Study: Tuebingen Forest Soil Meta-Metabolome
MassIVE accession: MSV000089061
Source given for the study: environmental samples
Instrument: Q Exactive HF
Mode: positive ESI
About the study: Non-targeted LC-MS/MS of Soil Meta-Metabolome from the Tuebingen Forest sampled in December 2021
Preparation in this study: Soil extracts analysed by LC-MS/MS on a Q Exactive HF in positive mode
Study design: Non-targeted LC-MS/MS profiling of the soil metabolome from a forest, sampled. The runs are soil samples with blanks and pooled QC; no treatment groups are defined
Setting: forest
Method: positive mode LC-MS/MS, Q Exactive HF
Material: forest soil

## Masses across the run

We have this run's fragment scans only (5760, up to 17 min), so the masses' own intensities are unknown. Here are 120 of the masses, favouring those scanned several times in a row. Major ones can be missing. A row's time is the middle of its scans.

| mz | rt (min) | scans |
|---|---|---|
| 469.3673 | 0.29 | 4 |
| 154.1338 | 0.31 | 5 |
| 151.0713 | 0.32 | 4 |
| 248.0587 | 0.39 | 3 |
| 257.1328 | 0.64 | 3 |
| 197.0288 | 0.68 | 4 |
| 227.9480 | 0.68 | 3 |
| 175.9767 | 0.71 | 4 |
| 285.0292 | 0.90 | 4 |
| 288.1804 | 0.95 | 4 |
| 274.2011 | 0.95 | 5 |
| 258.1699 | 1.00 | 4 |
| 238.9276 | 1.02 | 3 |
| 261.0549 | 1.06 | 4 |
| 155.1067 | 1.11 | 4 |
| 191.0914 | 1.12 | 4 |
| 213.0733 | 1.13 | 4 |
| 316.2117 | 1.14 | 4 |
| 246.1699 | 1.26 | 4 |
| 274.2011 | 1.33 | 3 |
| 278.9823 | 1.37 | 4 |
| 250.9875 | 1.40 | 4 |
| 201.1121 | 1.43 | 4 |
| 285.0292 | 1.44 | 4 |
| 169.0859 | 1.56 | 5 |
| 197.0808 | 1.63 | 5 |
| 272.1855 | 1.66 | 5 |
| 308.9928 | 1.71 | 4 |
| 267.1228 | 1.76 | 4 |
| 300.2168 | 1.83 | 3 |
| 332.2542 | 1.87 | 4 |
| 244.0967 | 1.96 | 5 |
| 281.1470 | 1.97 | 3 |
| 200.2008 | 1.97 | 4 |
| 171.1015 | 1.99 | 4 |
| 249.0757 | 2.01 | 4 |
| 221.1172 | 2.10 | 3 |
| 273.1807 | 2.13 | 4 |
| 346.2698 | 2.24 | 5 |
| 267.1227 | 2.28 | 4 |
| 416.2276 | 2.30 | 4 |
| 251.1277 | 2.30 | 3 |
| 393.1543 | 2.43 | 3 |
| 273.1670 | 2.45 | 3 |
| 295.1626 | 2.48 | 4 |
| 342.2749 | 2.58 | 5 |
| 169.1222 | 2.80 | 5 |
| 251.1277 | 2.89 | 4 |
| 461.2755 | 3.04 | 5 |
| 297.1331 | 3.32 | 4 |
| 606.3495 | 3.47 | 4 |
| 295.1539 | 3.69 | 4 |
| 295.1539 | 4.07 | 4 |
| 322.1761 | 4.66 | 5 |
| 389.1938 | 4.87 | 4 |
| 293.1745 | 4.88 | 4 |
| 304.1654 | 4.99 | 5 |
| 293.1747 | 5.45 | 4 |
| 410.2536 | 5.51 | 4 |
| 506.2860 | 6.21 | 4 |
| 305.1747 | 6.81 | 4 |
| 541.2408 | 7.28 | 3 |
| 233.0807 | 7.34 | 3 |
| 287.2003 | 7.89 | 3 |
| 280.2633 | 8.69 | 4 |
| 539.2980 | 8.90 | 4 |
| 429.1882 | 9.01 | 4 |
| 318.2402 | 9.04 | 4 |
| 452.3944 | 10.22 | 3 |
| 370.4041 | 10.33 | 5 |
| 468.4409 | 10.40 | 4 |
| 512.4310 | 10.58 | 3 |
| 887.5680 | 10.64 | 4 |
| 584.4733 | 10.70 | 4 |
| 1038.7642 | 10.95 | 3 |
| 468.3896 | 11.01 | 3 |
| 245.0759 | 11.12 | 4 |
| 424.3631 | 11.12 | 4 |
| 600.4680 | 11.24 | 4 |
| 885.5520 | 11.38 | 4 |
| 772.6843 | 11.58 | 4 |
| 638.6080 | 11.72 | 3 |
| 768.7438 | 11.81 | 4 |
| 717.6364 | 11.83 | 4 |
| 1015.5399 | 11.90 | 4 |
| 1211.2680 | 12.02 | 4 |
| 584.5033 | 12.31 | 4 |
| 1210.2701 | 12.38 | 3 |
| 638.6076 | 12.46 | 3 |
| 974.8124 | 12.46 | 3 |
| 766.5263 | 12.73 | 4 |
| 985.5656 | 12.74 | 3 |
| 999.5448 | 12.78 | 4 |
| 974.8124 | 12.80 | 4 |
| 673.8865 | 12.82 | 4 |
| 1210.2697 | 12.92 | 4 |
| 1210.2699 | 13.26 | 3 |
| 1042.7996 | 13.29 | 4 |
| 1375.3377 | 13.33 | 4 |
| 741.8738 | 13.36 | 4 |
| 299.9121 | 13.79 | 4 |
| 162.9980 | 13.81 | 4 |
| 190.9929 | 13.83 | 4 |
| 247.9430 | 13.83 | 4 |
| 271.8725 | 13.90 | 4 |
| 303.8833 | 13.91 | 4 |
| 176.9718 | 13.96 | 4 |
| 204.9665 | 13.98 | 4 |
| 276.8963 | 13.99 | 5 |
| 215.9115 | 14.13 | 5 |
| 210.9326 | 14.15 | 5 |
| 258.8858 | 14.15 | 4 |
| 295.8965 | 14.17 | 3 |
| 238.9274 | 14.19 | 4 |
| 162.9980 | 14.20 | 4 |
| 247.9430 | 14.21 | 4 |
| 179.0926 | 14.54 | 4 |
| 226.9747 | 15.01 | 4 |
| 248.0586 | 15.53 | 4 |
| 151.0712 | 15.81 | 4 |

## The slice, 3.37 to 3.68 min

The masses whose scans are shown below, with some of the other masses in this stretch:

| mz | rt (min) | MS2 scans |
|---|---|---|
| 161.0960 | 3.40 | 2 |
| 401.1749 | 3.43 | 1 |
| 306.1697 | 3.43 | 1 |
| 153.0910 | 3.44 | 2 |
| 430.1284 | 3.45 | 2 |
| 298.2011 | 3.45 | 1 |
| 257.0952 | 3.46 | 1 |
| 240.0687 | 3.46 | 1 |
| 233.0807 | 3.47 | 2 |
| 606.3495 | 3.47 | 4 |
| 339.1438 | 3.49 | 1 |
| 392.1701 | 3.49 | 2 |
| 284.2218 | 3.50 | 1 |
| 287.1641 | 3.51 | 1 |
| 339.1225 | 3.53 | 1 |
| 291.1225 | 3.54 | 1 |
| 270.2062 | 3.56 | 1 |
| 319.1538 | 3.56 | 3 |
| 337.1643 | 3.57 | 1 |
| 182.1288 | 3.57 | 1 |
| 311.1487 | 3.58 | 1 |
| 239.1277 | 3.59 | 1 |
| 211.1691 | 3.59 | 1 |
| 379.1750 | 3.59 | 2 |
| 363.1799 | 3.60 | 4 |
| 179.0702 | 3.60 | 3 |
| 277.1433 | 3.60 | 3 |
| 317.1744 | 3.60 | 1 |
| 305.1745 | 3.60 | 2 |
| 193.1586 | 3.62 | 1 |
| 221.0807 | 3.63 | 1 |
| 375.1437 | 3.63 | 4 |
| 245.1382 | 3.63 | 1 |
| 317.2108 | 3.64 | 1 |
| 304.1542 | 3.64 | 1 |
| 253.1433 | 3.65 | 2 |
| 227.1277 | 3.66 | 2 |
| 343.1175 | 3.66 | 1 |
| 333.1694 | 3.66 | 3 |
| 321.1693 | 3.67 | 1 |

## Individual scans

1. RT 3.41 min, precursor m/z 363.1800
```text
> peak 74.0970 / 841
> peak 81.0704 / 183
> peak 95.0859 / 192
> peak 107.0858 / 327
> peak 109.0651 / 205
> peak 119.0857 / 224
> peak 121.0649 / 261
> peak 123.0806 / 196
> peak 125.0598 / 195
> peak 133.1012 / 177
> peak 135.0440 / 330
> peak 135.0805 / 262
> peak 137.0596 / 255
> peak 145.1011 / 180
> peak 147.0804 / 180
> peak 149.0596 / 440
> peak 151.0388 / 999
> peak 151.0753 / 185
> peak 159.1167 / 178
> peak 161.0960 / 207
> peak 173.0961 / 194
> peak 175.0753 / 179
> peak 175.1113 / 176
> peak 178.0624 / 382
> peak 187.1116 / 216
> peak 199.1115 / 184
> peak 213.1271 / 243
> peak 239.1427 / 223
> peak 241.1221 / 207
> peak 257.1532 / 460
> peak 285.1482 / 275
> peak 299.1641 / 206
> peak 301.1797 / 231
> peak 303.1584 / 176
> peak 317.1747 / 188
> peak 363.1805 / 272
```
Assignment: C20H27O6+; most likely C20H26O6 as [M+H]+. No structure assigned. Estimated probability 0.86.
Peak assignments:
- 81.0704 C6H9+
- 95.0859 C7H11+
- 107.0858 C8H11+
- 109.0651 C7H9O+
- 119.0857 C9H11+
- 121.0649 C8H9O+
- 125.0598 C7H9O2+
- 135.0440 C8H7O2+
- 137.0596 C8H9O2+
- 149.0596 C9H9O2+
- 151.0388 C8H7O3+
- 151.0753 C9H11O2+
- 161.0960 C11H13O+
- 173.0961 C12H13O+
- 175.0753 C11H11O2+
- 175.1113 C12H15O+
- 178.0624 C10H10O3+•
- 187.1116 C13H15O+
- 199.1115 C14H15O+
- 213.1271 C15H17O+
- 239.1427 C17H19O+
- 241.1221 C16H17O2+
- 257.1532 C17H21O2+
- 285.1482 C18H21O3+ (C2H6O3 lost)
- 299.1641 C19H23O3+ (CH2O2 + H2O lost)
- 301.1797 C19H25O3+ (CH2O3 lost)
- 317.1747 C19H25O4+ (CH2O2 lost)
- 363.1805 C20H27O6+ (precursor)

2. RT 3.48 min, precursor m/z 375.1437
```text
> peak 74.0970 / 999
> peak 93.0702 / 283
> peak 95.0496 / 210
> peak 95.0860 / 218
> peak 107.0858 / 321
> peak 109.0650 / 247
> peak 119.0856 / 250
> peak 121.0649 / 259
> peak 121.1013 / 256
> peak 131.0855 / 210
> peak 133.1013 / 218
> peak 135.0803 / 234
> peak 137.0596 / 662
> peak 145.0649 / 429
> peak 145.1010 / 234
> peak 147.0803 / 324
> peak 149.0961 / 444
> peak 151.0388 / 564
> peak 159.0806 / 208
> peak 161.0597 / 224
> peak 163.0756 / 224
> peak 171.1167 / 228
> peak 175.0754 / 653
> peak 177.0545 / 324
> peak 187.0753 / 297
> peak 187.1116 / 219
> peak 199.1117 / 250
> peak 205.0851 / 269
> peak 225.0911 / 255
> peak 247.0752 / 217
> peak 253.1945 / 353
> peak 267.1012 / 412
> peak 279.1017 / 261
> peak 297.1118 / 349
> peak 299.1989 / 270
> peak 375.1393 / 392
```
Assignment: Best ion formula, uncertain: C20H23O7+. Estimated probability 0.75.
Peak assignments:
- 93.0702 C7H9+
- 95.0496 C6H7O+
- 95.0860 C7H11+
- 107.0858 C8H11+
- 109.0650 C7H9O+
- 119.0856 C9H11+
- 121.0649 C8H9O+
- 137.0596 C8H9O2+
- 145.0649 C10H9O+
- 151.0388 C8H7O3+
- 159.0806 C11H11O+
- 161.0597 C10H9O2+
- 163.0756 C10H11O2+
- 171.1167 C13H15+
- 175.0754 C11H11O2+
- 177.0545 C10H9O3+
- 187.0753 C12H11O2+
- 187.1116 C13H15O+
- 199.1117 C14H15O+
- 225.0911 C15H13O2+
- 247.0752 C17H11O2+
- 267.1012 C17H15O3+
- 279.1017 C18H15O3+

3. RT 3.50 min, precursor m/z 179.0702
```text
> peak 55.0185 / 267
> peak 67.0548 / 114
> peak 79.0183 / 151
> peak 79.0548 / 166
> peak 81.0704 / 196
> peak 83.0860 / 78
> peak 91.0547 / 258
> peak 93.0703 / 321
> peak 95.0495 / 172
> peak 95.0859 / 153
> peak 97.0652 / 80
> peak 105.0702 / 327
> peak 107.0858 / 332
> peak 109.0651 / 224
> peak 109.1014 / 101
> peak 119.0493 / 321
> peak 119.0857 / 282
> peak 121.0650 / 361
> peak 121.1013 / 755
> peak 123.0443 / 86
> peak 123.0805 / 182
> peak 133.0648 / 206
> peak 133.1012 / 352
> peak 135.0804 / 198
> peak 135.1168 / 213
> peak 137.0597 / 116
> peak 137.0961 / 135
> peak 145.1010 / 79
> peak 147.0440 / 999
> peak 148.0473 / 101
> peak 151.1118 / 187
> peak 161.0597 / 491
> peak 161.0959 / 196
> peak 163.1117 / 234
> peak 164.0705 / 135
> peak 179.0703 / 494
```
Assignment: C10H11O3+; most likely C10H10O3 as [M+H]+. No structure assigned. Estimated probability 0.84.
Ranked candidates for C10H10O3 [M+H]+:
- 15% Coniferyl aldehyde, COc1cc(C=CC=O)ccc1O
- 9% Methyl 4-hydroxycinnamate, COC(=O)C=Cc1ccc(O)cc1
- 76% none of these
Peak assignments:
- 55.0185 C3H3O+
- 67.0548 C5H7+
- 79.0183 C5H3O+
- 79.0548 C6H7+
- 81.0704 C6H9+ (C4H2O3 lost)
- 91.0547 C7H7+ (C3H4O3 lost)
- 93.0703 C7H9+ (C3H2O3 lost)
- 95.0495 C6H7O+ (C4H4O2 lost)
- 95.0859 C7H11+ (C3O3 lost)
- 97.0652 C6H9O+ (C4H2O2 lost)
- 105.0702 C8H9+ (C2H2O3 lost)
- 107.0858 C8H11+ (C2O3 lost)
- 109.0651 C7H9O+ (C3H2O2 lost)
- 119.0493 C8H7O+ (C2H4O2 lost)
- 121.0650 C8H9O+ (C2H2O2 lost)
- 123.0443 C7H7O2+ (C3H4O lost)
- 133.0648 C9H9O+ (CH2O2 lost)
- 137.0597 C8H9O2+ (C2H2O lost)
- 147.0440 C9H7O2+ (CH4O lost)
- 161.0597 C10H9O2+ (H2O lost)
- 179.0703 C10H11O3+ (precursor)

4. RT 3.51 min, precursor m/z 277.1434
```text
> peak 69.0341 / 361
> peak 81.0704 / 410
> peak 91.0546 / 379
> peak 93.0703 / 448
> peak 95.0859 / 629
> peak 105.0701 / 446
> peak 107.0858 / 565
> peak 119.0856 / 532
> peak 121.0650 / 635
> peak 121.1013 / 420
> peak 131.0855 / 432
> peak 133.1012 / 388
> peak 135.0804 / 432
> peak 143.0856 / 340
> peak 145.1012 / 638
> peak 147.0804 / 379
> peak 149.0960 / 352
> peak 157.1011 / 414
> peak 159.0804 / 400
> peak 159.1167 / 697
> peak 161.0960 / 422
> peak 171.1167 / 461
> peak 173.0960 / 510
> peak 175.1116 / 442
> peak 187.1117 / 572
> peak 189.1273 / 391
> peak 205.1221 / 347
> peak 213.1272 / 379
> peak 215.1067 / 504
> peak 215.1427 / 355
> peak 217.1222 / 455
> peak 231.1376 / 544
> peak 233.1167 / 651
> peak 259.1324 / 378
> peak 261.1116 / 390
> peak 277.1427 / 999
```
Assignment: Ion formula C16H21O4+; adduct and structure open. Estimated probability 1.00.
Peak assignments:
- 69.0341 C4H5O+
- 81.0704 C6H9+
- 91.0546 C7H7+
- 93.0703 C7H9+
- 95.0859 C7H11+
- 105.0701 C8H9+
- 107.0858 C8H11+
- 119.0856 C9H11+
- 121.0650 C8H9O+
- 143.0856 C11H11+
- 157.1011 C12H13+
- 159.0804 C11H11O+
- 161.0960 C11H13O+
- 171.1167 C13H15+
- 173.0960 C12H13O+
- 175.1116 C12H15O+
- 187.1117 C13H15O+ (C3H6O3 lost)
- 189.1273 C13H17O+ (C3H4O3 lost)
- 205.1221 C13H17O2+ (C3H4O2 lost)
- 213.1272 C15H17O+ (CH2O2 + H2O lost)
- 215.1067 C14H15O2+ (C2H6O2 lost)
- 215.1427 C15H19O+ (CH2O3 lost)
- 217.1222 C14H17O2+ (C2H4O2 lost)
- 231.1376 C15H19O2+ (CH2O2 lost)
- 277.1427 C16H21O4+ (precursor)

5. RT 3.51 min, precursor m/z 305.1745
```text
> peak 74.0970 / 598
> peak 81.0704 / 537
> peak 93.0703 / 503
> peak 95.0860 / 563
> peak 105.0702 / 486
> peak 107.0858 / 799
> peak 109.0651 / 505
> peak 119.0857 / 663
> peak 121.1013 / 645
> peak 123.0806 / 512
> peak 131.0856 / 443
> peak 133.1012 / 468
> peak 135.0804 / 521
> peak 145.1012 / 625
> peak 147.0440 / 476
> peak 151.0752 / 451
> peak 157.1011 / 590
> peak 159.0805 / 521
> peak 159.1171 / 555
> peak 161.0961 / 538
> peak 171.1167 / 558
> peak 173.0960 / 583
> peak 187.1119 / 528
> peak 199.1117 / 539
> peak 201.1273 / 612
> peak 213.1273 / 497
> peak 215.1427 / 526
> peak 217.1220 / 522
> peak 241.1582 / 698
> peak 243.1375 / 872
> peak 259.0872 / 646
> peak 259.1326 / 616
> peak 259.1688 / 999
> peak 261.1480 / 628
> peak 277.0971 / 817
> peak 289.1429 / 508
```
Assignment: Ion formula C18H25O4+; adduct and structure open. Estimated probability 1.00.
Peak assignments:
- 81.0704 C6H9+
- 93.0703 C7H9+
- 95.0860 C7H11+
- 105.0702 C8H9+
- 107.0858 C8H11+
- 109.0651 C7H9O+
- 119.0857 C9H11+
- 147.0440 C9H7O2+
- 151.0752 C9H11O2+
- 157.1011 C12H13+
- 159.0805 C11H11O+
- 161.0961 C11H13O+
- 171.1167 C13H15+
- 173.0960 C12H13O+
- 187.1119 C13H15O+
- 199.1117 C14H15O+
- 201.1273 C14H17O+
- 213.1273 C15H17O+ (C3H8O3 lost)
- 215.1427 C15H19O+ (C3H6O3 lost)
- 217.1220 C14H17O2+ (C4H8O2 lost)
- 259.1326 C16H19O3+ (C2H6O lost)

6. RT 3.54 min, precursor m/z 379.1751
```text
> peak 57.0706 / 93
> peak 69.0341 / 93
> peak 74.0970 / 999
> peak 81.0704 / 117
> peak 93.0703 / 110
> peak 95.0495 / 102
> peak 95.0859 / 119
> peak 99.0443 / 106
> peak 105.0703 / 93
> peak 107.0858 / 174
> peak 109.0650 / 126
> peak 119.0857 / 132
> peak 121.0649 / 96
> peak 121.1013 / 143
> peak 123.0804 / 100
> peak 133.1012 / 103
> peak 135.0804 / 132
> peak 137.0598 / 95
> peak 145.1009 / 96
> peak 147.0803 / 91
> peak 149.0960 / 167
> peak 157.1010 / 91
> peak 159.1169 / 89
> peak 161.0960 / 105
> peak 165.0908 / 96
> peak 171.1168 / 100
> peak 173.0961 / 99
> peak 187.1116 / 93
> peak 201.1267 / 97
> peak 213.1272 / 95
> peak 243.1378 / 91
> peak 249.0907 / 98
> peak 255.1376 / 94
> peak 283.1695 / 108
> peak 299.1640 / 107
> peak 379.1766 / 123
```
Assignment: C20H27O7+; most likely C20H26O7 as [M+H]+. No structure assigned. Estimated probability 0.80.
Peak assignments:
- 57.0706 C4H9+
- 69.0341 C4H5O+
- 81.0704 C6H9+
- 93.0703 C7H9+
- 95.0495 C6H7O+
- 95.0859 C7H11+
- 99.0443 C5H7O2+
- 105.0703 C8H9+
- 107.0858 C8H11+
- 109.0650 C7H9O+
- 119.0857 C9H11+
- 121.0649 C8H9O+
- 137.0598 C8H9O2+
- 157.1010 C12H13+
- 161.0960 C11H13O+
- 165.0908 C10H13O2+
- 171.1168 C13H15+
- 173.0961 C12H13O+
- 187.1116 C13H15O+
- 213.1272 C15H17O+
- 243.1378 C16H19O2+
- 249.0907 C17H13O2+
- 255.1376 C17H19O2+
- 283.1695 C19H23O2+ (CH4O5 lost)
- 299.1640 C19H23O3+ (CH4O4 lost)
- 379.1766 C20H27O7+ (precursor)

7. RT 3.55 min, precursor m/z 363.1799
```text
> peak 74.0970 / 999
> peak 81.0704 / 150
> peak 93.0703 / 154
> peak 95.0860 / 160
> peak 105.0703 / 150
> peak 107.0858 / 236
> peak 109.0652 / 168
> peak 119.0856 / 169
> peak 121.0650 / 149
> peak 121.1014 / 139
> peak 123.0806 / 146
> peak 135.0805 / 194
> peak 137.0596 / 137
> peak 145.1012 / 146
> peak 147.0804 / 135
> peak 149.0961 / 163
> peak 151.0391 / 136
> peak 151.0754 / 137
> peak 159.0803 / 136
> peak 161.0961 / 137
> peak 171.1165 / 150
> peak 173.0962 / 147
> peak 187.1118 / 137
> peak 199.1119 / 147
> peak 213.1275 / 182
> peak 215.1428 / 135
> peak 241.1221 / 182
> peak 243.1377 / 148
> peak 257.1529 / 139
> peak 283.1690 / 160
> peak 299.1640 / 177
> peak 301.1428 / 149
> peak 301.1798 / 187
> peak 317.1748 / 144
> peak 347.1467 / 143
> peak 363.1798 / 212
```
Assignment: Ion formula C20H27O6+; adduct and structure open. Estimated probability 1.00.
Peak assignments:
- 81.0704 C6H9+
- 93.0703 C7H9+
- 95.0860 C7H11+
- 105.0703 C8H9+
- 107.0858 C8H11+
- 109.0652 C7H9O+
- 119.0856 C9H11+
- 121.0650 C8H9O+
- 137.0596 C8H9O2+
- 151.0391 C8H7O3+
- 151.0754 C9H11O2+
- 159.0803 C11H11O+
- 161.0961 C11H13O+
- 171.1165 C13H15+
- 173.0962 C12H13O+
- 187.1118 C13H15O+
- 199.1119 C14H15O+
- 213.1275 C15H17O+
- 215.1428 C15H19O+
- 241.1221 C16H17O2+
- 243.1377 C16H19O2+
- 283.1690 C19H23O2+ (CH4O4 lost)
- 299.1640 C19H23O3+ (CH2O2 + H2O lost)
- 301.1798 C19H25O3+ (CH2O3 lost)
- 317.1748 C19H25O4+ (CH2O2 lost)
- 363.1798 C20H27O6+ (precursor)

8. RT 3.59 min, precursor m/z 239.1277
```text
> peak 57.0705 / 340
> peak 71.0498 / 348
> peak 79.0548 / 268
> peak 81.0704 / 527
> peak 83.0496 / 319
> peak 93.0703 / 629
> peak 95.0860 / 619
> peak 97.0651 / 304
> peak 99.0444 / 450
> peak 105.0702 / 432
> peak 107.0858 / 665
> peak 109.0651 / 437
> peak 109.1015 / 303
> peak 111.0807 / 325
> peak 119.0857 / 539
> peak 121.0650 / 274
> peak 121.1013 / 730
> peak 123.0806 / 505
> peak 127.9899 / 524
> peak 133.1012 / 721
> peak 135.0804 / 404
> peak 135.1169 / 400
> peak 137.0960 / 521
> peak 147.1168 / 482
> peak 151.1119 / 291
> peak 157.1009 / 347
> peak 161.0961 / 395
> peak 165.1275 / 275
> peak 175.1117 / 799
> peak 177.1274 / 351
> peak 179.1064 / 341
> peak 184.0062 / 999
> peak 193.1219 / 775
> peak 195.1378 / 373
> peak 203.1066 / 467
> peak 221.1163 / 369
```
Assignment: Ion formula C13H19O4+; adduct and structure open. Estimated probability 1.00.
Peak assignments:
- 57.0705 C4H9+
- 71.0498 C4H7O+
- 79.0548 C6H7+
- 81.0704 C6H9+
- 83.0496 C5H7O+
- 93.0703 C7H9+
- 95.0860 C7H11+
- 97.0651 C6H9O+
- 99.0444 C5H7O2+
- 105.0702 C8H9+
- 107.0858 C8H11+
- 109.0651 C7H9O+
- 109.1015 C8H13+
- 111.0807 C7H11O+
- 119.0857 C9H11+
- 121.0650 C8H9O+
- 135.1169 C10H15+
- 137.0960 C9H13O+
- 147.1168 C11H15+ (C2H4O4 lost)
- 151.1119 C10H15O+ (C3H4O3 lost)
- 157.1009 C12H13+
- 161.0961 C11H13O+ (C2H6O3 lost)
- 165.1275 C11H17O+ (C2H2O3 lost)
- 175.1117 C12H15O+ (CH2O2 + H2O lost)
- 177.1274 C12H17O+ (CH2O3 lost)
- 179.1064 C11H15O2+ (C2H4O2 lost)
- 193.1219 C12H17O2+ (CH2O2 lost)
- 195.1378 C12H19O2+ (CO2 lost)
- 203.1066 C13H15O2+ (2 H2O lost)

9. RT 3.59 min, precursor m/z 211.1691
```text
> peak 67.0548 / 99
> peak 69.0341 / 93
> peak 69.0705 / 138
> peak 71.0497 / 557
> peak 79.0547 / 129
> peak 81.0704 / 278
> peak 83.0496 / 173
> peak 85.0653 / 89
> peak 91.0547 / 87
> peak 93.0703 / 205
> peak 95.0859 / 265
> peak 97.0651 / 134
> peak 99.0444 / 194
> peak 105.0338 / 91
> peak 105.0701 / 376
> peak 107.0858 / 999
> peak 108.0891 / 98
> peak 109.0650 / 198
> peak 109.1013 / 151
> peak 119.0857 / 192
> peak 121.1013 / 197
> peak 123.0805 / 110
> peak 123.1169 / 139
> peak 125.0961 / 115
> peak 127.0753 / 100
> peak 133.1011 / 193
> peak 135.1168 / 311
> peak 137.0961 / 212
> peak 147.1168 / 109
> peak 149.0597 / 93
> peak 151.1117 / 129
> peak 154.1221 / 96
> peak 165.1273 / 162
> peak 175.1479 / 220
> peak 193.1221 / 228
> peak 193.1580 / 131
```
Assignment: Ion formula C13H23O2+; adduct and structure open. Estimated probability 1.00.
Peak assignments:
- 67.0548 C5H7+
- 69.0341 C4H5O+
- 69.0705 C5H9+
- 71.0497 C4H7O+
- 79.0547 C6H7+
- 81.0704 C6H9+
- 83.0496 C5H7O+
- 85.0653 C5H9O+
- 91.0547 C7H7+
- 93.0703 C7H9+
- 95.0859 C7H11+
- 97.0651 C6H9O+
- 99.0444 C5H7O2+
- 105.0701 C8H9+
- 107.0858 C8H11+
- 109.0650 C7H9O+
- 109.1013 C8H13+
- 123.1169 C9H15+ (C4H8O2 lost)
- 125.0961 C8H13O+ (C5H10O lost)
- 127.0753 C7H11O2+ (C6H12 lost)
- 135.1168 C10H15+ (C3H8O2 lost)
- 137.0961 C9H13O+ (C4H10O lost)
- 147.1168 C11H15+
- 151.1117 C10H15O+ (C3H8O lost)
- 165.1273 C11H17O+ (C2H6O lost)
- 175.1479 C13H19+ (2 H2O lost)

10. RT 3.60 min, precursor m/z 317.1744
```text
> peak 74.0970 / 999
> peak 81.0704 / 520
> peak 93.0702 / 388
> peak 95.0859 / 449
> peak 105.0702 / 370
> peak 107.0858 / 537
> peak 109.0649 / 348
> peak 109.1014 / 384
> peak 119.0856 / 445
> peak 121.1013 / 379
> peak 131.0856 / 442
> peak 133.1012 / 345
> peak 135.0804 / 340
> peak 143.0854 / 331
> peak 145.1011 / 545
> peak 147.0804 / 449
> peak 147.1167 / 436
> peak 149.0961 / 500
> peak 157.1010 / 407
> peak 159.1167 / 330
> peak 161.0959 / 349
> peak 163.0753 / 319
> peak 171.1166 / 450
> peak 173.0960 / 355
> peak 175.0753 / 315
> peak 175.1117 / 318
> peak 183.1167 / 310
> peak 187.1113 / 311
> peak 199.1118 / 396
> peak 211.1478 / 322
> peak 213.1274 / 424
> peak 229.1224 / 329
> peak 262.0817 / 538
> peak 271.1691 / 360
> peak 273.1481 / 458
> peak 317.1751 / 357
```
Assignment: Best ion formula, uncertain: C19H25O4+. Estimated probability 0.90.
Peak assignments:
- 81.0704 C6H9+
- 93.0702 C7H9+
- 95.0859 C7H11+
- 105.0702 C8H9+
- 107.0858 C8H11+
- 109.0649 C7H9O+
- 109.1014 C8H13+
- 119.0856 C9H11+
- 143.0854 C11H11+
- 147.1167 C11H15+
- 157.1010 C12H13+
- 161.0959 C11H13O+
- 163.0753 C10H11O2+
- 171.1166 C13H15+
- 173.0960 C12H13O+
- 175.0753 C11H11O2+
- 175.1117 C12H15O+
- 183.1167 C14H15+
- 187.1113 C13H15O+
- 199.1118 C14H15O+
- 211.1478 C16H19+
- 213.1274 C15H17O+
- 229.1224 C15H17O2+ (C4H8O2 lost)
- 271.1691 C18H23O2+ (CH2O2 lost)
- 317.1751 C19H25O4+ (precursor)

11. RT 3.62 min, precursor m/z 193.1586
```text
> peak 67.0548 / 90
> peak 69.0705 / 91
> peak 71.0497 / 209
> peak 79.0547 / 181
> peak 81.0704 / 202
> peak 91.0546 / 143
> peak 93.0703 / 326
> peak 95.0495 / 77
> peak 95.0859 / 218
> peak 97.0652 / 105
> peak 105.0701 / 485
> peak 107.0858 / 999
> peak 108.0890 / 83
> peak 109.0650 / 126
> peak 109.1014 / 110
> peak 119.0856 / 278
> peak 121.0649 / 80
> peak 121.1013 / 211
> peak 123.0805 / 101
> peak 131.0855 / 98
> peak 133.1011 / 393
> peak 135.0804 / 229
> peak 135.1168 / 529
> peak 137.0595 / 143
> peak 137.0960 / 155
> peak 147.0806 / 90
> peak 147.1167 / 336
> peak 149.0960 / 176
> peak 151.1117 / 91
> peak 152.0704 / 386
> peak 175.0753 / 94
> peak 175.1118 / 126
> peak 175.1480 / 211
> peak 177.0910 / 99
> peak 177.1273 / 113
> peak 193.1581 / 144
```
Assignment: Ion formula C13H21O+; adduct and structure open. Estimated probability 1.00.
Peak assignments:
- 67.0548 C5H7+
- 69.0705 C5H9+
- 71.0497 C4H7O+
- 79.0547 C6H7+
- 81.0704 C6H9+
- 91.0546 C7H7+
- 93.0703 C7H9+
- 95.0495 C6H7O+ (C7H14 lost)
- 95.0859 C7H11+ (C6H10O lost)
- 97.0652 C6H9O+ (C7H12 lost)
- 105.0701 C8H9+ (C5H12O lost)
- 107.0858 C8H11+ (C5H10O lost)
- 109.0650 C7H9O+ (C6H12 lost)
- 109.1014 C8H13+ (C5H8O lost)
- 119.0856 C9H11+ (C4H10O lost)
- 121.0649 C8H9O+ (C5H12 lost)
- 135.1168 C10H15+ (C3H6O lost)
- 137.0960 C9H13O+ (C4H8 lost)
- 147.1167 C11H15+ (C2H6O lost)
- 151.1117 C10H15O+ (C3H6 lost)
- 175.1480 C13H19+ (H2O lost)
- 177.1273 C12H17O+ (CH4 lost)
- 193.1581 C13H21O+ (precursor)

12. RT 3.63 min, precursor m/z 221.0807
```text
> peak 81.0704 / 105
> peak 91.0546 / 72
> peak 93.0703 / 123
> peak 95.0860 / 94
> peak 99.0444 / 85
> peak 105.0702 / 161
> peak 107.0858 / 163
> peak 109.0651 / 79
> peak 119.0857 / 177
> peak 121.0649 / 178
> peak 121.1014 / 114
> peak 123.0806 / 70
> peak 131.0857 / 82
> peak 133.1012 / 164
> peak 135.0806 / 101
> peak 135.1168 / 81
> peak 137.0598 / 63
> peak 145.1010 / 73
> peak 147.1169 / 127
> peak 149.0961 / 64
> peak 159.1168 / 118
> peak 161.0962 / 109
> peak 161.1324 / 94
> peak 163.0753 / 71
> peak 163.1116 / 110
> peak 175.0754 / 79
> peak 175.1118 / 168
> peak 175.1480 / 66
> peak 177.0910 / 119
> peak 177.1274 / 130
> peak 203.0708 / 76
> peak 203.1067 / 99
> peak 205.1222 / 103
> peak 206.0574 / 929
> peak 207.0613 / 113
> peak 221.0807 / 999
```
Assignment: Ion formula C12H13O4+; adduct and structure open. Estimated probability 1.00.
Peak assignments:
- 81.0704 C6H9+
- 91.0546 C7H7+
- 93.0703 C7H9+
- 99.0444 C5H7O2+
- 105.0702 C8H9+
- 107.0858 C8H11+
- 109.0651 C7H9O+
- 119.0857 C9H11+
- 121.0649 C8H9O+
- 137.0598 C8H9O2+ (C4H4O2 lost)
- 163.0753 C10H11O2+ (C2H2O2 lost)
- 175.0754 C11H11O2+ (CH2O2 lost)
- 177.0910 C11H13O2+ (CO2 lost)
- 203.0708 C12H11O3+ (H2O lost)
- 206.0574 C11H10O4+•
- 221.0807 C12H13O4+ (precursor)

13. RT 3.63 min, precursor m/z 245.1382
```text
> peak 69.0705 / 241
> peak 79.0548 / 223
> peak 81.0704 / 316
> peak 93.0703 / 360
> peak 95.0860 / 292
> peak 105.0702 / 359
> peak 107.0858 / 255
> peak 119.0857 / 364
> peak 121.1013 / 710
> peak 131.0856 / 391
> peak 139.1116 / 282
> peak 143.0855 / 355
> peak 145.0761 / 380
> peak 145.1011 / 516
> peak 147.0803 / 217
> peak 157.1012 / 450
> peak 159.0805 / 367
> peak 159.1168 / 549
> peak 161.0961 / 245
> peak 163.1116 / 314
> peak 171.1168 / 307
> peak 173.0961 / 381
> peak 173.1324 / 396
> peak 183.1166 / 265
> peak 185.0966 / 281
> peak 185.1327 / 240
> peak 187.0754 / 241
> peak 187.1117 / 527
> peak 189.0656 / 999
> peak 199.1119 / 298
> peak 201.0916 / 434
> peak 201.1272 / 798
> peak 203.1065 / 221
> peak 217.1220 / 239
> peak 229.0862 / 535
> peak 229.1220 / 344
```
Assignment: Ion formula C12H21O5+; adduct and structure open. Another ion of the same compound would help confirm this.

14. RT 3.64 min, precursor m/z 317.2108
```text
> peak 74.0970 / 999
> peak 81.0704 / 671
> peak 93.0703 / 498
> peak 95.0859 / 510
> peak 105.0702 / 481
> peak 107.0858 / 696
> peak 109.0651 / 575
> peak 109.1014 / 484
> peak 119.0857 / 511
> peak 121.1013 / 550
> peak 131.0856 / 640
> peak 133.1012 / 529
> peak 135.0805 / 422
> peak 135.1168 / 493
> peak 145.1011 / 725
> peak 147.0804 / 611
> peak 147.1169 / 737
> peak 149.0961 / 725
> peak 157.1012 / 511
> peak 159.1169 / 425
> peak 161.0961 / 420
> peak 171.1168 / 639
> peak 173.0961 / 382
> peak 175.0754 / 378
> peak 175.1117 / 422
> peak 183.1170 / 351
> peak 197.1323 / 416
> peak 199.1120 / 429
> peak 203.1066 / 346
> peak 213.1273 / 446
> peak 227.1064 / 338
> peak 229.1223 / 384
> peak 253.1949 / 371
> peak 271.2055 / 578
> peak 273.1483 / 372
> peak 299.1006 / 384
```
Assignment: C20H29O3+; most likely C20H28O3 as [M+H]+. No structure assigned. Estimated probability 0.88.
Ranked candidates for C20H28O3 [M+H]+:
- 8% CC1=CCCC2(C)OC2CCC(C)=CC2OC(=O)C(C)=C2CC1
- 3% CC(C)c1ccc2c(c1)C(O)CC1C(C)(C(=O)O)CCCC21C
- 89% none of these
Peak assignments:
- 81.0704 C6H9+
- 93.0703 C7H9+
- 95.0859 C7H11+
- 105.0702 C8H9+
- 107.0858 C8H11+
- 109.0651 C7H9O+
- 109.1014 C8H13+
- 119.0857 C9H11+
- 135.1168 C10H15+
- 147.1169 C11H15+
- 157.1012 C12H13+
- 161.0961 C11H13O+
- 171.1168 C13H15+
- 173.0961 C12H13O+
- 175.0754 C11H11O2+
- 175.1117 C12H15O+
- 183.1170 C14H15+
- 197.1323 C15H17+
- 199.1120 C14H15O+
- 203.1066 C13H15O2+
- 213.1273 C15H17O+
- 229.1223 C15H17O2+ (C5H12O lost)
- 253.1949 C19H25+ (CH2O2 + H2O lost)
- 271.2055 C19H27O+ (CH2O2 lost)
- 273.1483 C17H21O3+ (C3H8 lost)

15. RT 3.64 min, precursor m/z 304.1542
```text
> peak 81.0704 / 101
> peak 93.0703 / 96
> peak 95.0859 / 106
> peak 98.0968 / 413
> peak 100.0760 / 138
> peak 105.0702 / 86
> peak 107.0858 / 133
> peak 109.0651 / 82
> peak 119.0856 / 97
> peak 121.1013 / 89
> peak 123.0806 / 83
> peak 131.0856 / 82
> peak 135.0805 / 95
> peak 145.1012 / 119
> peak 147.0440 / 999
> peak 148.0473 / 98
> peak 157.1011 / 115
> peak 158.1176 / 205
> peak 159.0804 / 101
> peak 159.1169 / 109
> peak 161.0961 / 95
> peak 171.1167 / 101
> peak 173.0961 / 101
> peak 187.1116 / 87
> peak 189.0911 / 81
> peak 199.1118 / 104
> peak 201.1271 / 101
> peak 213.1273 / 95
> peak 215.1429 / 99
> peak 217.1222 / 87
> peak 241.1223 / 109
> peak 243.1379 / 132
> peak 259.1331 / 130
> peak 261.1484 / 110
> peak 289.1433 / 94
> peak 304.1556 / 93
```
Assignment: Ion formula C17H22NO4+; adduct and structure open. Estimated probability 0.99.
Peak assignments:
- 81.0704 C6H9+
- 93.0703 C7H9+
- 95.0859 C7H11+
- 98.0968 C6H12N+
- 100.0760 C5H10NO+
- 105.0702 C8H9+
- 107.0858 C8H11+
- 109.0651 C7H9O+
- 119.0856 C9H11+
- 147.0440 C9H7O2+
- 157.1011 C12H13+
- 158.1176 C8H16NO2+
- 159.0804 C11H11O+
- 161.0961 C11H13O+
- 171.1167 C13H15+
- 173.0961 C12H13O+
- 187.1116 C13H15O+
- 189.0911 C12H13O2+
- 199.1118 C14H15O+
- 201.1271 C14H17O+
- 213.1273 C15H17O+ (C2H5NO3 lost)
- 215.1429 C15H19O+ (C2H3NO3 lost)
- 217.1222 C14H17O2+ (C3H5NO2 lost)
- 241.1223 C16H17O2+ (CH5NO2 lost)
- 243.1379 C16H19O2+ (CH3NO2 lost)
- 259.1331 C16H19O3+ (CH3NO lost)
- 261.1484 C16H21O3+ (HNCO lost)
- 304.1556 C17H22NO4+ (precursor)

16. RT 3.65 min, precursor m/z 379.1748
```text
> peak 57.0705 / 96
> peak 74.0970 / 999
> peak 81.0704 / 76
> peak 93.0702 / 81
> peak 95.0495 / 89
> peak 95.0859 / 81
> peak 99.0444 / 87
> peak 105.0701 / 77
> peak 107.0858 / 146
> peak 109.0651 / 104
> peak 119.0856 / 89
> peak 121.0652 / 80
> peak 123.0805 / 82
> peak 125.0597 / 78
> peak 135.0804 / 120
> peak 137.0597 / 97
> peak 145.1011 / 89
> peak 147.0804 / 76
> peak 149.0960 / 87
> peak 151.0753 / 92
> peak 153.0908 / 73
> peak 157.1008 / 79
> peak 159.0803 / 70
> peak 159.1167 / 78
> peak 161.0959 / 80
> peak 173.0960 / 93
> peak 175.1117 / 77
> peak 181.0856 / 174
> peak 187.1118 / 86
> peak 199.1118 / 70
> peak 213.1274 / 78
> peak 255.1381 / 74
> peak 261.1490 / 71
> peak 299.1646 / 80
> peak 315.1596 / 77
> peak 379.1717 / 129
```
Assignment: C20H27O7+; most likely C20H26O7 as [M+H]+. No structure assigned. Much of the strong signal is not assigned to this ion.

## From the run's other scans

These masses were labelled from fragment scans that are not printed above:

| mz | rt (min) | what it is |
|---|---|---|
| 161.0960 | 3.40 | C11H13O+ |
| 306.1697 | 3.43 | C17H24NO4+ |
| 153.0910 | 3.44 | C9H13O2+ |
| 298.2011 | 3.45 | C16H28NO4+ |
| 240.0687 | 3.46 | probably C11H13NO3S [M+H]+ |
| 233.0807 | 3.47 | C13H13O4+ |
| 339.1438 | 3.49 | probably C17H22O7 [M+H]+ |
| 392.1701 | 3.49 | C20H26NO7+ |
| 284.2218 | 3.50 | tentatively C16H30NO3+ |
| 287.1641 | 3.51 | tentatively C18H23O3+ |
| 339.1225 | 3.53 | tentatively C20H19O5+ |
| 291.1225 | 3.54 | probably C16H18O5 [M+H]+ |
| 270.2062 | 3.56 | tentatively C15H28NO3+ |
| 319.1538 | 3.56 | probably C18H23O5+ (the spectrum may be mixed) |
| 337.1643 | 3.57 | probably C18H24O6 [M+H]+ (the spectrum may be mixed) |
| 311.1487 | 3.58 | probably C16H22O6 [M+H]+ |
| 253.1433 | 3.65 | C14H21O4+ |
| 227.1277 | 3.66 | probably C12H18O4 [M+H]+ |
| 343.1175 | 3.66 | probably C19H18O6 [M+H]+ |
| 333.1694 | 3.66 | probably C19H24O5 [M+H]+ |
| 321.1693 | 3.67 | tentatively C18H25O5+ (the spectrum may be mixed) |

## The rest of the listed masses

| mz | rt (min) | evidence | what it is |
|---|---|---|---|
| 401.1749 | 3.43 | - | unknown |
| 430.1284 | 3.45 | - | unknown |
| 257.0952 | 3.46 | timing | probably [M+NH4]+ of the molecule that gives 240.0687 (C11H13NO3S) |
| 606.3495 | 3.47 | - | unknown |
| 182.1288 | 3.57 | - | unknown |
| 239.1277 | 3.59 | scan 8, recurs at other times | C13H19O4+ (perhaps background, or a peak's tail) |
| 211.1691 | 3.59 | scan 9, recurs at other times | C13H23O2+ (perhaps background, or a peak's tail) |
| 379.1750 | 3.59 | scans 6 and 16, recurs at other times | probably C20H26O7 [M+H]+ (perhaps background, or a peak's tail) |
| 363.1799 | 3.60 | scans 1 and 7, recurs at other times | probably C20H26O6 [M+H]+ (perhaps background, or a peak's tail) |
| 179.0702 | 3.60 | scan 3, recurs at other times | probably C10H10O3 [M+H]+ (perhaps background, or a peak's tail) |
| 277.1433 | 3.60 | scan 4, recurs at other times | C16H21O4+ (perhaps background, or a peak's tail) |
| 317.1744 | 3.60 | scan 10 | tentatively C19H25O4+ |
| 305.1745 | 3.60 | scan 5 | C18H25O4+ |
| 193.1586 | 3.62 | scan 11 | C13H21O+ |
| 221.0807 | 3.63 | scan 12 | C12H13O4+ |
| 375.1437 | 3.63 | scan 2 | tentatively C20H23O7+ |
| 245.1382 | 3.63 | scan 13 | probably C12H21O5+ |
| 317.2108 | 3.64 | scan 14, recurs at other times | probably C20H28O3 [M+H]+ (perhaps background, or a peak's tail) |
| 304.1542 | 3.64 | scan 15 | C17H22NO4+ |

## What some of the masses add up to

- At 3.46 min, 2 masses probably come from one molecule, C11H13NO3S: 240.0687 [M+H]+ and 257.0952 [M+NH4]+.